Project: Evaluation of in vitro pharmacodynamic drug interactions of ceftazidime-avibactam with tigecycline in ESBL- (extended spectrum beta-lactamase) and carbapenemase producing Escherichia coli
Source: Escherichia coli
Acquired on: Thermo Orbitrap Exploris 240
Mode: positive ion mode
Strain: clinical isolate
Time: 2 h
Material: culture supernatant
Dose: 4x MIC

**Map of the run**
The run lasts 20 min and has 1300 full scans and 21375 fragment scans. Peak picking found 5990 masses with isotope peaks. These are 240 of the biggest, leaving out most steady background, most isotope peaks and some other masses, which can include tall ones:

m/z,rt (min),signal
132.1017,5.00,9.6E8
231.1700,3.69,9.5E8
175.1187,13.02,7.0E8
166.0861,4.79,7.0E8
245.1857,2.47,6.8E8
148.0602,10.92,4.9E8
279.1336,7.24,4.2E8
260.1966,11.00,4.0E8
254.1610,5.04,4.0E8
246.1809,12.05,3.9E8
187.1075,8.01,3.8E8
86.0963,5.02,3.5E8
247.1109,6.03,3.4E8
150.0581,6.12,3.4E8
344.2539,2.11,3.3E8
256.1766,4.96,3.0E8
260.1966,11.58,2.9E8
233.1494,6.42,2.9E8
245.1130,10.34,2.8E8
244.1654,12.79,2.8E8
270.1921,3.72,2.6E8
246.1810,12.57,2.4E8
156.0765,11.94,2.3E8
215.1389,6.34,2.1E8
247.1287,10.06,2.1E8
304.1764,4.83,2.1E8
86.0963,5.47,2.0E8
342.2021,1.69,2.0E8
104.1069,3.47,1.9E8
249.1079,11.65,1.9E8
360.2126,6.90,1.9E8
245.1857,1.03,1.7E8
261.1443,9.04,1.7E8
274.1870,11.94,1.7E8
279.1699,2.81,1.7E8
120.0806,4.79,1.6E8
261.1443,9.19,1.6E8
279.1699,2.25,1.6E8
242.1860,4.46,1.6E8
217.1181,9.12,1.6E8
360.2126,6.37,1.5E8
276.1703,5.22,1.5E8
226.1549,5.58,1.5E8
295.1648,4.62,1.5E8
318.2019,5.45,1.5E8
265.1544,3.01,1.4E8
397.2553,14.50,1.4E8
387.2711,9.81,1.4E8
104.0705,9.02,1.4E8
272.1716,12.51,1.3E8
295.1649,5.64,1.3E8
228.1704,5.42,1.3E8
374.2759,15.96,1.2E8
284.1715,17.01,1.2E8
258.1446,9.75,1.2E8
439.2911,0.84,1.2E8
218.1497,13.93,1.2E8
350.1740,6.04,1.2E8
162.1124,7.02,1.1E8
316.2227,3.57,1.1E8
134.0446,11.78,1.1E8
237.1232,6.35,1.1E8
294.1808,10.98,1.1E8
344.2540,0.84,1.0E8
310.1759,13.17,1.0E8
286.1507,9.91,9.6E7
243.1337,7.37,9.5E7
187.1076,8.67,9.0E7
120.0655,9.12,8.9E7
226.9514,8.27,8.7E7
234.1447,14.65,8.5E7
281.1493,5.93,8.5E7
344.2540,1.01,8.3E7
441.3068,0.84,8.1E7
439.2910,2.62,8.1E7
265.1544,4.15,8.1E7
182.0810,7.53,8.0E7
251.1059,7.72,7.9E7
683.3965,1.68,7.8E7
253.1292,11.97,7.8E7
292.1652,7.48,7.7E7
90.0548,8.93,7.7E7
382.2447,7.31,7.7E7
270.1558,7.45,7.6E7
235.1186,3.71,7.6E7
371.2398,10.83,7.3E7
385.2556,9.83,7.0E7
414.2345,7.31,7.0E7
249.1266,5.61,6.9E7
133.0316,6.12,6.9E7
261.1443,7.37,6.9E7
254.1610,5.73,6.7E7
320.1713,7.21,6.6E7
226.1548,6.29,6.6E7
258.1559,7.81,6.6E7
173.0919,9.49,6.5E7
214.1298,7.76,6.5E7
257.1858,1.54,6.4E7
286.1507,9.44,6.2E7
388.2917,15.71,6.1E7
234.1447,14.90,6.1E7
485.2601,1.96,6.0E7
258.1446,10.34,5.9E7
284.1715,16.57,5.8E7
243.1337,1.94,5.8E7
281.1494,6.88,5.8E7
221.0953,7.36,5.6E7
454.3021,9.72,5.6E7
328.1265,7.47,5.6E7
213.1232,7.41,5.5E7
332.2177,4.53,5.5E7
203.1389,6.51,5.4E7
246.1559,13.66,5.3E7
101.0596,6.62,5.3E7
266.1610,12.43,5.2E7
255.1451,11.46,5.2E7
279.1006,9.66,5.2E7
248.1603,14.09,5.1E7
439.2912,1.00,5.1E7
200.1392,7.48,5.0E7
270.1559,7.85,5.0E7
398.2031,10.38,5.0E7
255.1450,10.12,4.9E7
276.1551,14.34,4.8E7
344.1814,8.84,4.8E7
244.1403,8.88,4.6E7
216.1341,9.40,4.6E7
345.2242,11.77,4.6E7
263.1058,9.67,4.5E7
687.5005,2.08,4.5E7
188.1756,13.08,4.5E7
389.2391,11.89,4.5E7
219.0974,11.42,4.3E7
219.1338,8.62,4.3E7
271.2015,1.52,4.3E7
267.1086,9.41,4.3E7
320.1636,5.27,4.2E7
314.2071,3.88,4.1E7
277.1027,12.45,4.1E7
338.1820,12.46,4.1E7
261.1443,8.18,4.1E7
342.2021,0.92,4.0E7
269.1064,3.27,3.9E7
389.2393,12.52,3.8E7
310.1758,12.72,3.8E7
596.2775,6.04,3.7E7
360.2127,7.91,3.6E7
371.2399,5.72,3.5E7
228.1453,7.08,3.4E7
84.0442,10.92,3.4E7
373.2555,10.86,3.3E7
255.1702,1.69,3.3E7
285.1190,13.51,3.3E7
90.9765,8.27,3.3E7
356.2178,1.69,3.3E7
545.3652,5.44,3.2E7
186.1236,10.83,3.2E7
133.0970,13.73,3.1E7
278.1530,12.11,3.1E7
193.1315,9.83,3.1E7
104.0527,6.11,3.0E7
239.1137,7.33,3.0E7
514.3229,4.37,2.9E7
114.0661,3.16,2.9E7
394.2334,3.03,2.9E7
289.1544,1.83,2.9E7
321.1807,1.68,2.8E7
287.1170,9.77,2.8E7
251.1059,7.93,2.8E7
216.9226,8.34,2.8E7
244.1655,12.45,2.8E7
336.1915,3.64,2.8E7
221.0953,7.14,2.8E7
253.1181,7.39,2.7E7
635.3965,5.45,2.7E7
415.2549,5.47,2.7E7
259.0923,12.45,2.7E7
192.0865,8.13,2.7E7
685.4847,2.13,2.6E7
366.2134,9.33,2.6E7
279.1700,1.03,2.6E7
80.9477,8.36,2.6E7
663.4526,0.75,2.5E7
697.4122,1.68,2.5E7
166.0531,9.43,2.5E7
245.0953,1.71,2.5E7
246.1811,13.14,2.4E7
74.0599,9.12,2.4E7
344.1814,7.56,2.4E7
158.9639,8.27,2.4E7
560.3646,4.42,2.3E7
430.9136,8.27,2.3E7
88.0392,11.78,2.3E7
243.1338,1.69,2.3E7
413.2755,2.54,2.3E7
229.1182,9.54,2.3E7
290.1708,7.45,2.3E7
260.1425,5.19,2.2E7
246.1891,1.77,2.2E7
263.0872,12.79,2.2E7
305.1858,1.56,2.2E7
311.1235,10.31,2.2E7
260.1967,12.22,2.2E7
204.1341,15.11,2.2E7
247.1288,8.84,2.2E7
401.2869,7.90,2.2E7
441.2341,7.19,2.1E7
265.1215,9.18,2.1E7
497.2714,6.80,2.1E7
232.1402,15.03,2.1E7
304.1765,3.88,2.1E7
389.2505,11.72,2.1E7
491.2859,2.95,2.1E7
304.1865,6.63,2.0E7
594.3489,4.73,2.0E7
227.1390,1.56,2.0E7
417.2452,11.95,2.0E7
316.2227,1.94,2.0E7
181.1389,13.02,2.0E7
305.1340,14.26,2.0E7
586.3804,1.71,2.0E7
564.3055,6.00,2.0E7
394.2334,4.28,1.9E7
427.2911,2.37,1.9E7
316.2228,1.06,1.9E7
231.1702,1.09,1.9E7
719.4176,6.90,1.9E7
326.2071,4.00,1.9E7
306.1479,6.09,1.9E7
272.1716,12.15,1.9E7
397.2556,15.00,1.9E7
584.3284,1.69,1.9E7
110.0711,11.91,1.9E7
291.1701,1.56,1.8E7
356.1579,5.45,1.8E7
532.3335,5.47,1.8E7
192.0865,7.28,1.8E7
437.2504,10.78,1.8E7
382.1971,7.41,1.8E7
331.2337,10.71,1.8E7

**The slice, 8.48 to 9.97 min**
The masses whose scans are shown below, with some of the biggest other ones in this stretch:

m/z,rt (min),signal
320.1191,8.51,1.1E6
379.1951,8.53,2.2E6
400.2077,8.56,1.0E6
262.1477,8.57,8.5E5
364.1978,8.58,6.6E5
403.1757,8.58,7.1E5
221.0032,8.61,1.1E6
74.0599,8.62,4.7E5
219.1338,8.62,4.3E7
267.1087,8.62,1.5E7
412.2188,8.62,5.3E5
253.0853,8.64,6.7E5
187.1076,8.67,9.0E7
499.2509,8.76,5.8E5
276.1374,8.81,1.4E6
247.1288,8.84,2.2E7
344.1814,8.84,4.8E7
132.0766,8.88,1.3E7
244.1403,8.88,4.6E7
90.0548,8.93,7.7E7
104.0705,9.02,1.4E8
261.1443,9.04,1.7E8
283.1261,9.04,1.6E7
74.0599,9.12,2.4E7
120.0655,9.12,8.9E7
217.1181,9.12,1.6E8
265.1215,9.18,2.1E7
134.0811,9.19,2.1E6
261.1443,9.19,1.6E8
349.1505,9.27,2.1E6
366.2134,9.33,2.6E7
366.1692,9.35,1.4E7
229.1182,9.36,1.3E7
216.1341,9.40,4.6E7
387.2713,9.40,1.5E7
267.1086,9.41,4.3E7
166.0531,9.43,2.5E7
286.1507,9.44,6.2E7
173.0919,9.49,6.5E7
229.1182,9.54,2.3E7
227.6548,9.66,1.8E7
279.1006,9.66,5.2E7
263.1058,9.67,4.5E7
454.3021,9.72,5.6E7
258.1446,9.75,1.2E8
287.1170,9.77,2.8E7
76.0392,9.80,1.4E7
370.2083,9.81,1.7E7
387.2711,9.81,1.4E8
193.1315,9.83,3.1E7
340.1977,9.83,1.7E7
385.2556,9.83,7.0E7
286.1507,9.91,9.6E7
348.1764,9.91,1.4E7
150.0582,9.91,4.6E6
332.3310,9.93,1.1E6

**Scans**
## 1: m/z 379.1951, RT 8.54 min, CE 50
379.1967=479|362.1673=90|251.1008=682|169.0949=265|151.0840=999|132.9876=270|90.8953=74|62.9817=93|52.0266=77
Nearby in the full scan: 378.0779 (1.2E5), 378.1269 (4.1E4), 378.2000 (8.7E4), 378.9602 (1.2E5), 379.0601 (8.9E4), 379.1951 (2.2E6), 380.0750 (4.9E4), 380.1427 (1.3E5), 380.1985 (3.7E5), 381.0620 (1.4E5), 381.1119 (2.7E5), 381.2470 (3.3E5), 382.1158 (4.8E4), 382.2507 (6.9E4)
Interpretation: Tentative composition C16H28N4NaO5+.
Structure candidates for C16H28N4O5 [M+Na]+, most likely first:
  PyroGlu-Val-Lys, CC(C)C(NC(=O)C1CCC(=O)N1)C(=O)NC(CCCCN)C(=O)O 21%
  other 79%
Peak formulas, by exact mass:
  379.1967 precursor
  251.1008 C10H16N2NaO4+
  169.0949 C6H14N2NaO2+
  151.0840 C6H12N2NaO+
  132.9876 C2HN2O5+

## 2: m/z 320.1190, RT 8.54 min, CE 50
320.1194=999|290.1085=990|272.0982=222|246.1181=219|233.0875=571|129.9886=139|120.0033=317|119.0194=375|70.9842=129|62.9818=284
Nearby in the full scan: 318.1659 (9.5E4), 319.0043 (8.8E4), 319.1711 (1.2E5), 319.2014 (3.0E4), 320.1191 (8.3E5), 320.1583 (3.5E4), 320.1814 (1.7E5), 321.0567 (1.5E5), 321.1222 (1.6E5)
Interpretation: Neutral losses: CH2O to 290.1085, C2H2O3 to 246.1181.

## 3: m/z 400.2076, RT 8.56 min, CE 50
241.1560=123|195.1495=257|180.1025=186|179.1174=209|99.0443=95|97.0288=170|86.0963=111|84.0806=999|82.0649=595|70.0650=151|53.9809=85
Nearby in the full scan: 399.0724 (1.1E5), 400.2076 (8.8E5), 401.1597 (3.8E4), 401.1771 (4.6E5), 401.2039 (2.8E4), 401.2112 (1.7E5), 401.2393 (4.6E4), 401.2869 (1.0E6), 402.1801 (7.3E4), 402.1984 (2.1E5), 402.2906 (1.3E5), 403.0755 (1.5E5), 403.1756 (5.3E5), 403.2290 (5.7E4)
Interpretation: Low-mass fragments fit 99.0443 C5H7O2+, 86.0963 C5H12N+, 84.0806 C5H10N+, 82.0649 C5H8N+, 70.0650 C4H8N+.

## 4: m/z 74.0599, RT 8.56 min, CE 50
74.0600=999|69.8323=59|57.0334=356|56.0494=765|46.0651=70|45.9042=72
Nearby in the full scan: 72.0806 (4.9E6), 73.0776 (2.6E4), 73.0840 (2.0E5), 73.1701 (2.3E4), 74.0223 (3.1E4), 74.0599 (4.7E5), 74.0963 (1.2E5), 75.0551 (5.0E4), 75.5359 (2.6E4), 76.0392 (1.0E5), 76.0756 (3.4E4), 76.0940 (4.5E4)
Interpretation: Likely formula C3H7NO ([M+H]+, ion C3H8NO+).
Structure candidates for C3H7NO [M+H]+, most likely first:
  Aminoacetone, CC(=O)CN 23%
  Propanamide, CCC(N)=O 8%
  2-aminoprop-2-en-1-ol, C=C(N)CO 6%
  3-Aminopropanal, NCCC=O 4%
  other 59%
Peak formulas, by exact mass:
  74.0600 precursor
  57.0334 C3H5O+
  56.0494 C3H6N+
  46.0651 C2H8N+

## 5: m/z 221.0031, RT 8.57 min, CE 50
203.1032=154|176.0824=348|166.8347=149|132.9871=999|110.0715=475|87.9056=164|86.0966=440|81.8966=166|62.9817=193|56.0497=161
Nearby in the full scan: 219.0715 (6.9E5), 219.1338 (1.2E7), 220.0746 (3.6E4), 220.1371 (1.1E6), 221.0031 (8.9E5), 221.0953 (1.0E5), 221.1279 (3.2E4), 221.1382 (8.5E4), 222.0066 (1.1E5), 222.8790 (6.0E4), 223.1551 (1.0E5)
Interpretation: No annotation.

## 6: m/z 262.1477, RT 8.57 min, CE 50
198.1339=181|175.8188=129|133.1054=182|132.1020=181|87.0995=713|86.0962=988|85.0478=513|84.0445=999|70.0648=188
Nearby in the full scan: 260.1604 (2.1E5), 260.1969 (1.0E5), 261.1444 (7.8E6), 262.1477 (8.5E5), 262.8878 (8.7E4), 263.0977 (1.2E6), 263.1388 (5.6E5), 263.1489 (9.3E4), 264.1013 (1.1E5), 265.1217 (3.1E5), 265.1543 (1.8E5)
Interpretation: Tentatively gamma-Glutamylleucine, CC(C)CC(NC(=O)CCC(N)C(=O)O)C(=O)O or a related isomer (C11H20N2O5, [M+H]+). Class: Carboxylic acids and derivatives. What was isolated is the M+1 isotope of that ion.

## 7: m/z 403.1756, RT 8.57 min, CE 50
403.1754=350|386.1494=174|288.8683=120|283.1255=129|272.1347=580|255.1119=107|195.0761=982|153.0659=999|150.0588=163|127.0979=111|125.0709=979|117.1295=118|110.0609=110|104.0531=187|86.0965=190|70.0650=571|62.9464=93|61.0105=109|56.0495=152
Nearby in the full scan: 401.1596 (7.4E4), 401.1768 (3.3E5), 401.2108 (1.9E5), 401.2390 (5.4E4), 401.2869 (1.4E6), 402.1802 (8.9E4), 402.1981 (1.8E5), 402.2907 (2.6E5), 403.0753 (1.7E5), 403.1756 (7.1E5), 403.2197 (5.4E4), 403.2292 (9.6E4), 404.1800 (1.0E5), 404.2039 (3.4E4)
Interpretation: Neutral losses: NH3 to 386.1494. Low-mass fragments fit 153.0659 C7H9N2O2+, 127.0979 C5H11N4+, 125.0709 C6H9N2O+, 86.0965 C5H12N+, 70.0650 C4H8N+, 56.0495 C3H6N+. Formula candidates: C15H27N6O5S+ 0.35.

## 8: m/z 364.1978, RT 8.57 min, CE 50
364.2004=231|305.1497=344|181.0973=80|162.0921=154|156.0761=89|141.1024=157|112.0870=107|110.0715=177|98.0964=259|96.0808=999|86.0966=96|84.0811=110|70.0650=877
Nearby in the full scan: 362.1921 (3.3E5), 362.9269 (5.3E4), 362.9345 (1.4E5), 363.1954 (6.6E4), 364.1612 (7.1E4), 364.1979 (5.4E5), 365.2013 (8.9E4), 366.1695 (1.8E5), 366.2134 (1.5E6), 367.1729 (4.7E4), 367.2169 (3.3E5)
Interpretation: Likely formula C17H25N5O4 ([M+H]+, ion C17H26N5O4+).
Peak formulas, by exact mass:
  364.2004 precursor
  305.1497 C16H21N2O4+
  181.0973 C9H13N2O2+
  162.0921 C10H12NO+
  156.0761 C6H10N3O2+
  141.1024 C7H13N2O+
  112.0870 C5H10N3+
  110.0715 C5H8N3+
  98.0964 C6H12N+
  96.0808 C6H10N+
  86.0966 C5H12N+
  84.0811 C5H10N+
  70.0650 C4H8N+

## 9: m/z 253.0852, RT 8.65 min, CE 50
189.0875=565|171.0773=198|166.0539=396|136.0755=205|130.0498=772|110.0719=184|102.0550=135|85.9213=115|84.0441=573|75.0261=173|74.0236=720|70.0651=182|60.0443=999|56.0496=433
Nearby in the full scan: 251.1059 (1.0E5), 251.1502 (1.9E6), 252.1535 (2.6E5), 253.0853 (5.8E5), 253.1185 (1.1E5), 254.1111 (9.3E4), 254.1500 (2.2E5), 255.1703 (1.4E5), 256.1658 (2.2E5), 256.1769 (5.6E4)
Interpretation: Likely formula C8H16N2O5S ([M+H]+, ion C8H17N2O5S+). Class: Carboxylic acids and derivatives.
Structure candidates for C8H16N2O5S [M+H]+, most likely first:
  CS(=O)CCC(NC(=O)C(N)CO)C(=O)O (in silico) 16%
  other 84%
Peak formulas, by exact mass:
  189.0875 C7H13N2O4+
  171.0773 C7H11N2O3+
  166.0539 C5H12NO3S+
  136.0755 C8H10NO+
  130.0498 C5H8NO3+
  102.0550 C4H8NO2+
  84.0441 C4H6NO+
  74.0236 C2H4NO2+
  70.0651 C4H8N+
  60.0443 C2H6NO+
  56.0496 C3H6N+

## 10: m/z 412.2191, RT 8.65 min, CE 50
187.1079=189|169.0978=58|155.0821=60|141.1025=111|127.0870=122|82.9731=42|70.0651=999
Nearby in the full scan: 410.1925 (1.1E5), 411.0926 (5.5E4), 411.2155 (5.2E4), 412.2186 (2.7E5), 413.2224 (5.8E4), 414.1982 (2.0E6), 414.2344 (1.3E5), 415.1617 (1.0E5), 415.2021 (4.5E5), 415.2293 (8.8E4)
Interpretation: Likely formula C18H29N5O6 ([M+H]+, ion C18H30N5O6+). Class: Polypeptides.
Structure candidates for C18H29N5O6 [M+H]+, most likely first:
  CC(NC(=O)C1CCCN1C(=O)CNC(=O)C(C)NC(=O)C1CCCN1)C(=O)O (in silico) 13%
  CC(N)C(=O)N1CCCC1C(=O)NCC(=O)N1CCCC1C(=O)NC(C)C(=O)O (in silico) 3%
  other 84%
Peak formulas, by exact mass:
  187.1079 C8H15N2O3+
  169.0978 C8H13N2O2+
  155.0821 C7H11N2O2+
  141.1025 C7H13N2O+
  127.0870 C6H11N2O+
  70.0651 C4H8N+

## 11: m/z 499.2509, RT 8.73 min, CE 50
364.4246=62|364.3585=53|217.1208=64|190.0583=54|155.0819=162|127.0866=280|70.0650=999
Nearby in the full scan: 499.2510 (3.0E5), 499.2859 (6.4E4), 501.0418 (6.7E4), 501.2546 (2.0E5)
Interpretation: Likely formula C21H34N6O8 ([M+H]+, ion C21H35N6O8+). Class: Polypeptides.
Peak formulas, by exact mass:
  155.0819 C7H11N2O2+
  127.0866 C6H11N2O+
  70.0650 C4H8N+

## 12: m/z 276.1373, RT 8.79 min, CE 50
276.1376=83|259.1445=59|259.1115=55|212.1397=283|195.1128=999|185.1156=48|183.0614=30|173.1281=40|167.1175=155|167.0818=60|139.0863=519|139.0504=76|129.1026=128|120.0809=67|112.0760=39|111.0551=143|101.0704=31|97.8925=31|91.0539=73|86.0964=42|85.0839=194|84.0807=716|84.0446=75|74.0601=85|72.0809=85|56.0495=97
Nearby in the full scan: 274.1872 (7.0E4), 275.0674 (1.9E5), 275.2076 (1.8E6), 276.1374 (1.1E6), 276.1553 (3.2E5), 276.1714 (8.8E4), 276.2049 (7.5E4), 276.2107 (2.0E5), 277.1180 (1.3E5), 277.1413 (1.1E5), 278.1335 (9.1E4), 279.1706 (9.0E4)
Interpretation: Best formula C11H21N3O3S as [M+H]+; not identified further.
Peak formulas, by exact mass:
  276.1376 precursor
  259.1115 C11H19N2O3S+
  212.1397 C10H18N3O2+
  195.1128 C10H15N2O2+
  167.1175 C9H15N2O+
  167.0818 C8H11N2O2+
  139.0863 C7H11N2O+
  139.0504 C6H7N2O2+
  129.1026 C6H13N2O+
  120.0809 C8H10N+
  111.0551 C5H7N2O+
  91.0539 C7H7+
  86.0964 C5H12N+
  84.0807 C5H10N+
  84.0446 C4H6NO+
  74.0601 C3H8NO+
  72.0809 C4H10N+
  56.0495 C3H6N+

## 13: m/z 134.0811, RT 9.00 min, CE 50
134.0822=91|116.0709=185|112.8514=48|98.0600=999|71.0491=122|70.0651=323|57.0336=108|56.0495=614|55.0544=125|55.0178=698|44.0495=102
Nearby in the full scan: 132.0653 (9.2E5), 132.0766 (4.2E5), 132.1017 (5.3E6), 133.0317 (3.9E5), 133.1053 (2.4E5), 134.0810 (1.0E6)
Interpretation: Tentatively 5-amino-4-hydroxypentanoic acid, NCC(O)CCC(=O)O (C5H11NO3, [M+H]+).
Structure candidates for C5H11NO3 [M+H]+, most likely first:
  5-amino-4-hydroxypentanoic acid, NCC(O)CCC(=O)O 50%
  5-amino-5-hydroxypentanoic acid, NC(O)CCCC(=O)O 21%
  4-amino-4-hydroxy-3-methylbutanoic acid, CC(CC(=O)O)C(N)O 4%
  other 25%
Peak formulas, by exact mass:
  134.0822 precursor
  116.0709 C5H10NO2+
  98.0600 C5H8NO+
  71.0491 C4H7O+
  70.0651 C4H8N+
  57.0336 C3H5O+
  56.0495 C3H6N+
  55.0544 C4H7+
  55.0178 C3H3O+
  44.0495 C2H6N+

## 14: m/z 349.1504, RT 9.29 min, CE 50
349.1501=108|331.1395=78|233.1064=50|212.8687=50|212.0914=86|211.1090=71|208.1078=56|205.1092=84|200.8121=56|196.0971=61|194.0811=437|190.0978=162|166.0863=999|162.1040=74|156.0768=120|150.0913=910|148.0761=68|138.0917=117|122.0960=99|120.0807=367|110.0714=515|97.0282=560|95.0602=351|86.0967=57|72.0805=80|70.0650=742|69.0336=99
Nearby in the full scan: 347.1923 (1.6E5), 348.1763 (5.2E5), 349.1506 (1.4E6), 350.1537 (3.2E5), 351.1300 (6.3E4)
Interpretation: Tentative composition C16H21N4O5+.
Peak formulas, by exact mass:
  349.1501 precursor
  331.1395 C16H19N4O4+
  212.0914 C10H14NO4+
  208.1078 C10H14N3O2+
  196.0971 C10H14NO3+
  194.0811 C10H12NO3+
  190.0978 C10H12N3O+
  166.0863 C9H12NO2+
  156.0768 C6H10N3O2+
  150.0913 C9H12NO+
  148.0761 C9H10NO+
  138.0917 C8H12NO+
  122.0960 C8H12N+
  120.0807 C8H10N+
  110.0714 C5H8N3+
  97.0282 C5H5O2+
  95.0602 C5H7N2+
  86.0967 C5H12N+
  72.0805 C4H10N+
  70.0650 C4H8N+
  69.0336 C4H5O+

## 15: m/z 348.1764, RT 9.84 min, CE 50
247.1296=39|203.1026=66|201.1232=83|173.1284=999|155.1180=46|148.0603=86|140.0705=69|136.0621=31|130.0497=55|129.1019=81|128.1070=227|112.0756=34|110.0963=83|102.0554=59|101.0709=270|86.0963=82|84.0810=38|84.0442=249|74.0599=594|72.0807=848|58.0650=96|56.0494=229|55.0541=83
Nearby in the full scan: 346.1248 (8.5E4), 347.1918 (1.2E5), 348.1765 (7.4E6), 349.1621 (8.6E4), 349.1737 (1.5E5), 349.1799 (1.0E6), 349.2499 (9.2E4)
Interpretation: Likely formula C14H25N3O7 ([M+H]+, ion C14H26N3O7+).
Structure candidates for C14H25N3O7 [M+H]+, most likely first:
  Thr-Val-Glu, CC(C)C(NC(=O)C(N)C(C)O)C(=O)NC(CCC(=O)O)C(=O)O 43%
  other 57%
Peak formulas, by exact mass:
  203.1026 C8H15N2O4+
  201.1232 C9H17N2O3+
  173.1284 C8H17N2O2+
  155.1180 C8H15N2O+
  148.0603 C5H10NO4+
  140.0705 C7H10NO2+
  130.0497 C5H8NO3+
  129.1019 C6H13N2O+
  128.1070 C7H14NO+
  110.0963 C7H12N+
  102.0554 C4H8NO2+
  101.0709 C4H9N2O+
  86.0963 C5H12N+
  84.0442 C4H6NO+
  74.0599 C3H8NO+
  72.0807 C4H10N+
  58.0650 C3H8N+
  56.0494 C3H6N+
  55.0541 C4H7+

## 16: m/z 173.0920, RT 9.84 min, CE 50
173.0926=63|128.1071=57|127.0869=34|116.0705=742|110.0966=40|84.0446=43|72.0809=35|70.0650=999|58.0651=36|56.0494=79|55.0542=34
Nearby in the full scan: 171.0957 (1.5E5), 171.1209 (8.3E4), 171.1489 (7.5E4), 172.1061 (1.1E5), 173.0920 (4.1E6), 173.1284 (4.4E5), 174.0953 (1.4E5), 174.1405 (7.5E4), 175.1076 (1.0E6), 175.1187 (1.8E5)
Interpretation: Glycyl-L-proline, NCC(=O)N1CCCC1C(=O)O or a close isomer (C7H12N2O3, [M+H]+).
Peak formulas, by exact mass:
  173.0926 precursor
  116.0705 C5H10NO2+
  84.0446 C4H6NO+
  70.0650 C4H8N+
  56.0494 C3H6N+

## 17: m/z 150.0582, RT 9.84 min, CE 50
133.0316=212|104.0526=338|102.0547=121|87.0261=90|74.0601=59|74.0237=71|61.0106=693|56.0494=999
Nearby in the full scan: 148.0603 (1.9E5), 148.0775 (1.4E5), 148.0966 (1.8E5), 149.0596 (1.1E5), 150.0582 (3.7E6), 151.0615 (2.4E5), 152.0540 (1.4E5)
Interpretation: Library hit: Methionine; C5H11NO2S; [M+H]+; CSCCC(N)C(=O)O.
Peak formulas, by exact mass:
  133.0316 C5H9O2S+
  104.0526 C4H10NS+
  102.0547 C4H8NO2+
  87.0261 C4H7S+
  74.0601 C3H8NO+
  74.0237 C2H4NO2+
  61.0106 C2H5S+
  56.0494 C3H6N+

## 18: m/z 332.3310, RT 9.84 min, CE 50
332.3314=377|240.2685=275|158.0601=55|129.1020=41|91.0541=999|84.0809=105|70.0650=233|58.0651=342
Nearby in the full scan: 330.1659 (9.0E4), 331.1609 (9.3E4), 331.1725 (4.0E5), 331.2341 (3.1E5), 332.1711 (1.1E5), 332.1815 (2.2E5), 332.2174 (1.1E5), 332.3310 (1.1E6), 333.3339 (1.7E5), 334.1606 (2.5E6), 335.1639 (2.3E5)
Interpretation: Ion formula C23H42N+; adduct and structure open.
Peak formulas, by exact mass:
  332.3314 precursor
  240.2685 C16H34N+
  91.0541 C7H7+
  84.0809 C5H10N+
  70.0650 C4H8N+
  58.0651 C3H8N+

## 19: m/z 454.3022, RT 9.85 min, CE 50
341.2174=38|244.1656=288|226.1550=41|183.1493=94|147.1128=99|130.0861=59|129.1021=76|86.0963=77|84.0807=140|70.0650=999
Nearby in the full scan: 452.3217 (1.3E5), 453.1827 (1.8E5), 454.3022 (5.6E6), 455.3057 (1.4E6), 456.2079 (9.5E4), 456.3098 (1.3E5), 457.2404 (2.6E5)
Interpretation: Likely formula C22H39N5O5 ([M+H]+, ion C22H40N5O5+).
Structure candidates for C22H39N5O5 [M+H]+, most likely first:
  CCC(C)C(N)C(=O)N1CCCC1C(=O)N1CCCC1C(=O)NC(CCCCN)C(=O)O (in silico) 20%
  other 80%
Peak formulas, by exact mass:
  244.1656 C11H22N3O3+
  226.1550 C11H20N3O2+
  183.1493 C10H19N2O+
  147.1128 C6H15N2O2+
  130.0861 C6H12NO2+
  129.1021 C6H13N2O+
  86.0963 C5H12N+
  84.0807 C5H10N+
  70.0650 C4H8N+

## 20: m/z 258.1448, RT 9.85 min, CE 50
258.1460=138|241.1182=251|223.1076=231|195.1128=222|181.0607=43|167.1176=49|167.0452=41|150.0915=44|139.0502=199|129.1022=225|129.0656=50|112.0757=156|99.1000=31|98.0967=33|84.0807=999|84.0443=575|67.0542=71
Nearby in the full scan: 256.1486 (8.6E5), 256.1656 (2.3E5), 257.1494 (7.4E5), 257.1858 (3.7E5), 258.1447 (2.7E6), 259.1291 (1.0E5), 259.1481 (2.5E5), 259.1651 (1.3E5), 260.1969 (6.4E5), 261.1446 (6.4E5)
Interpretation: Ion formula C11H20N3O4+; adduct and structure open. Class: Carboxylic acids and derivatives.
Peak formulas, by exact mass:
  258.1460 precursor
  241.1182 C11H17N2O4+
  223.1076 C11H15N2O3+
  195.1128 C10H15N2O2+
  181.0607 C8H9N2O3+
  167.1176 C9H15N2O+
  150.0915 C9H12NO+
  139.0502 C6H7N2O2+
  129.1022 C6H13N2O+
  129.0656 C5H9N2O2+
  112.0757 C6H10NO+
  84.0807 C5H10N+
  84.0443 C4H6NO+
  67.0542 C5H7+

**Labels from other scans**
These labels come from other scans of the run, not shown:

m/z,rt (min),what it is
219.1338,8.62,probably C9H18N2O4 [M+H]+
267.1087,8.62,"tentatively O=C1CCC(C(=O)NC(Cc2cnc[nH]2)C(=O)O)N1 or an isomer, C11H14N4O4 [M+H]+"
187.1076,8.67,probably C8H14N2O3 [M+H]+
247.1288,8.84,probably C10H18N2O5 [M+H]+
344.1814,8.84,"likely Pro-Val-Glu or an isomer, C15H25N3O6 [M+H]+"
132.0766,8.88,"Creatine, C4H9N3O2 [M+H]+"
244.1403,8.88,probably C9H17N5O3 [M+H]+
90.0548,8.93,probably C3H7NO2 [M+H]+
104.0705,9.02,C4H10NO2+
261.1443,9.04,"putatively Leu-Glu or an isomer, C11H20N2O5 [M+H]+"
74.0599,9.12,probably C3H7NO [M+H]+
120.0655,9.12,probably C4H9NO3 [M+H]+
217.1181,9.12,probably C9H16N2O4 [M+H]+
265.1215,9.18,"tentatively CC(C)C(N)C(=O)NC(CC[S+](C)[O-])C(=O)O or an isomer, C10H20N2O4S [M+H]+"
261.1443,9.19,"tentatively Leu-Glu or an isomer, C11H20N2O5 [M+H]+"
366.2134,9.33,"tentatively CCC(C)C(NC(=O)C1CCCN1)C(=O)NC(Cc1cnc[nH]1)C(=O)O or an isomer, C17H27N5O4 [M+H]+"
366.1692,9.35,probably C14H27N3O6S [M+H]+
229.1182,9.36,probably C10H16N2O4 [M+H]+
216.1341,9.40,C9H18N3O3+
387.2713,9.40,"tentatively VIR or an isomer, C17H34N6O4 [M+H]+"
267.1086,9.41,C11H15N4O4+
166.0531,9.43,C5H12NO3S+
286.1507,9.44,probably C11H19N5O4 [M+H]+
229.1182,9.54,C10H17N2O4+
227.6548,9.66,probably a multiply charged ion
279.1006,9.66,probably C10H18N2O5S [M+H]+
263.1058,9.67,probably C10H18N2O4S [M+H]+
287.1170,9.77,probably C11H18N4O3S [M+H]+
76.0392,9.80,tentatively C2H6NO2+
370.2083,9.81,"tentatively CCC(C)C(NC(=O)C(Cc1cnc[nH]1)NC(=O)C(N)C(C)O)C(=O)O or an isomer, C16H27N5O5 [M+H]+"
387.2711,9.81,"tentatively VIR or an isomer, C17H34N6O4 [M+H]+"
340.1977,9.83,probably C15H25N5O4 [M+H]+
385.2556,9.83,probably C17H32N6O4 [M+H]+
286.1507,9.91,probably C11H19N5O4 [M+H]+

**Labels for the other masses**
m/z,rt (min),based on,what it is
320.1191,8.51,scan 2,unknown
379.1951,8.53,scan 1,tentatively C16H28N4NaO5+
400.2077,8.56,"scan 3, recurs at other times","unknown (perhaps background, or a peak's tail)"
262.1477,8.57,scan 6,perhaps an isotope peak of C11H21N2O5+
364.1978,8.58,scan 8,probably C17H25N5O4 [M+H]+
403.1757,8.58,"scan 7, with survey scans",probably an isotope peak of 401.1771
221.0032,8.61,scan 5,unknown
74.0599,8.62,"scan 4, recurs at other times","probably C3H7NO [M+H]+ (perhaps background, or a peak's tail)"
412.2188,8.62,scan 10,probably C18H29N5O6 [M+H]+
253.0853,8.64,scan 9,probably C8H16N2O5S [M+H]+
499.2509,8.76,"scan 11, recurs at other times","probably C21H34N6O8 [M+H]+ (perhaps background, or a peak's tail)"
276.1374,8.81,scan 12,probably C11H21N3O3S [M+H]+
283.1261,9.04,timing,probably [M+Na]+ of the molecule that gives 261.1443 (putatively Leu-Glu or an isomer)
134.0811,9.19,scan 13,"tentatively 5-amino-4-hydroxypentanoic acid, C5H11NO3 [M+H]+"
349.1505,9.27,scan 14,tentatively C16H21N4O5+
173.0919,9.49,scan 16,"Glycyl-L-proline or an isomer, C7H12N2O3 [M+H]+"
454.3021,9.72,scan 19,probably C22H39N5O5 [M+H]+
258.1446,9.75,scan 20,C11H20N3O4+
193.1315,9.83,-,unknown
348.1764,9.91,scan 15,probably C14H25N3O7 [M+H]+
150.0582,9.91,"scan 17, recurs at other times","putatively Methionine, C5H11NO2S [M+H]+ (perhaps background, or a peak's tail)"
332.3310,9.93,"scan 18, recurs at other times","C23H42N+ (perhaps background, or a peak's tail)"

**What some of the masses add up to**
- At 9.04 min, 2 masses probably come from one molecule, putatively Leu-Glu or an isomer (C11H20N2O5): 261.1443 [M+H]+ and 283.1261 [M+Na]+.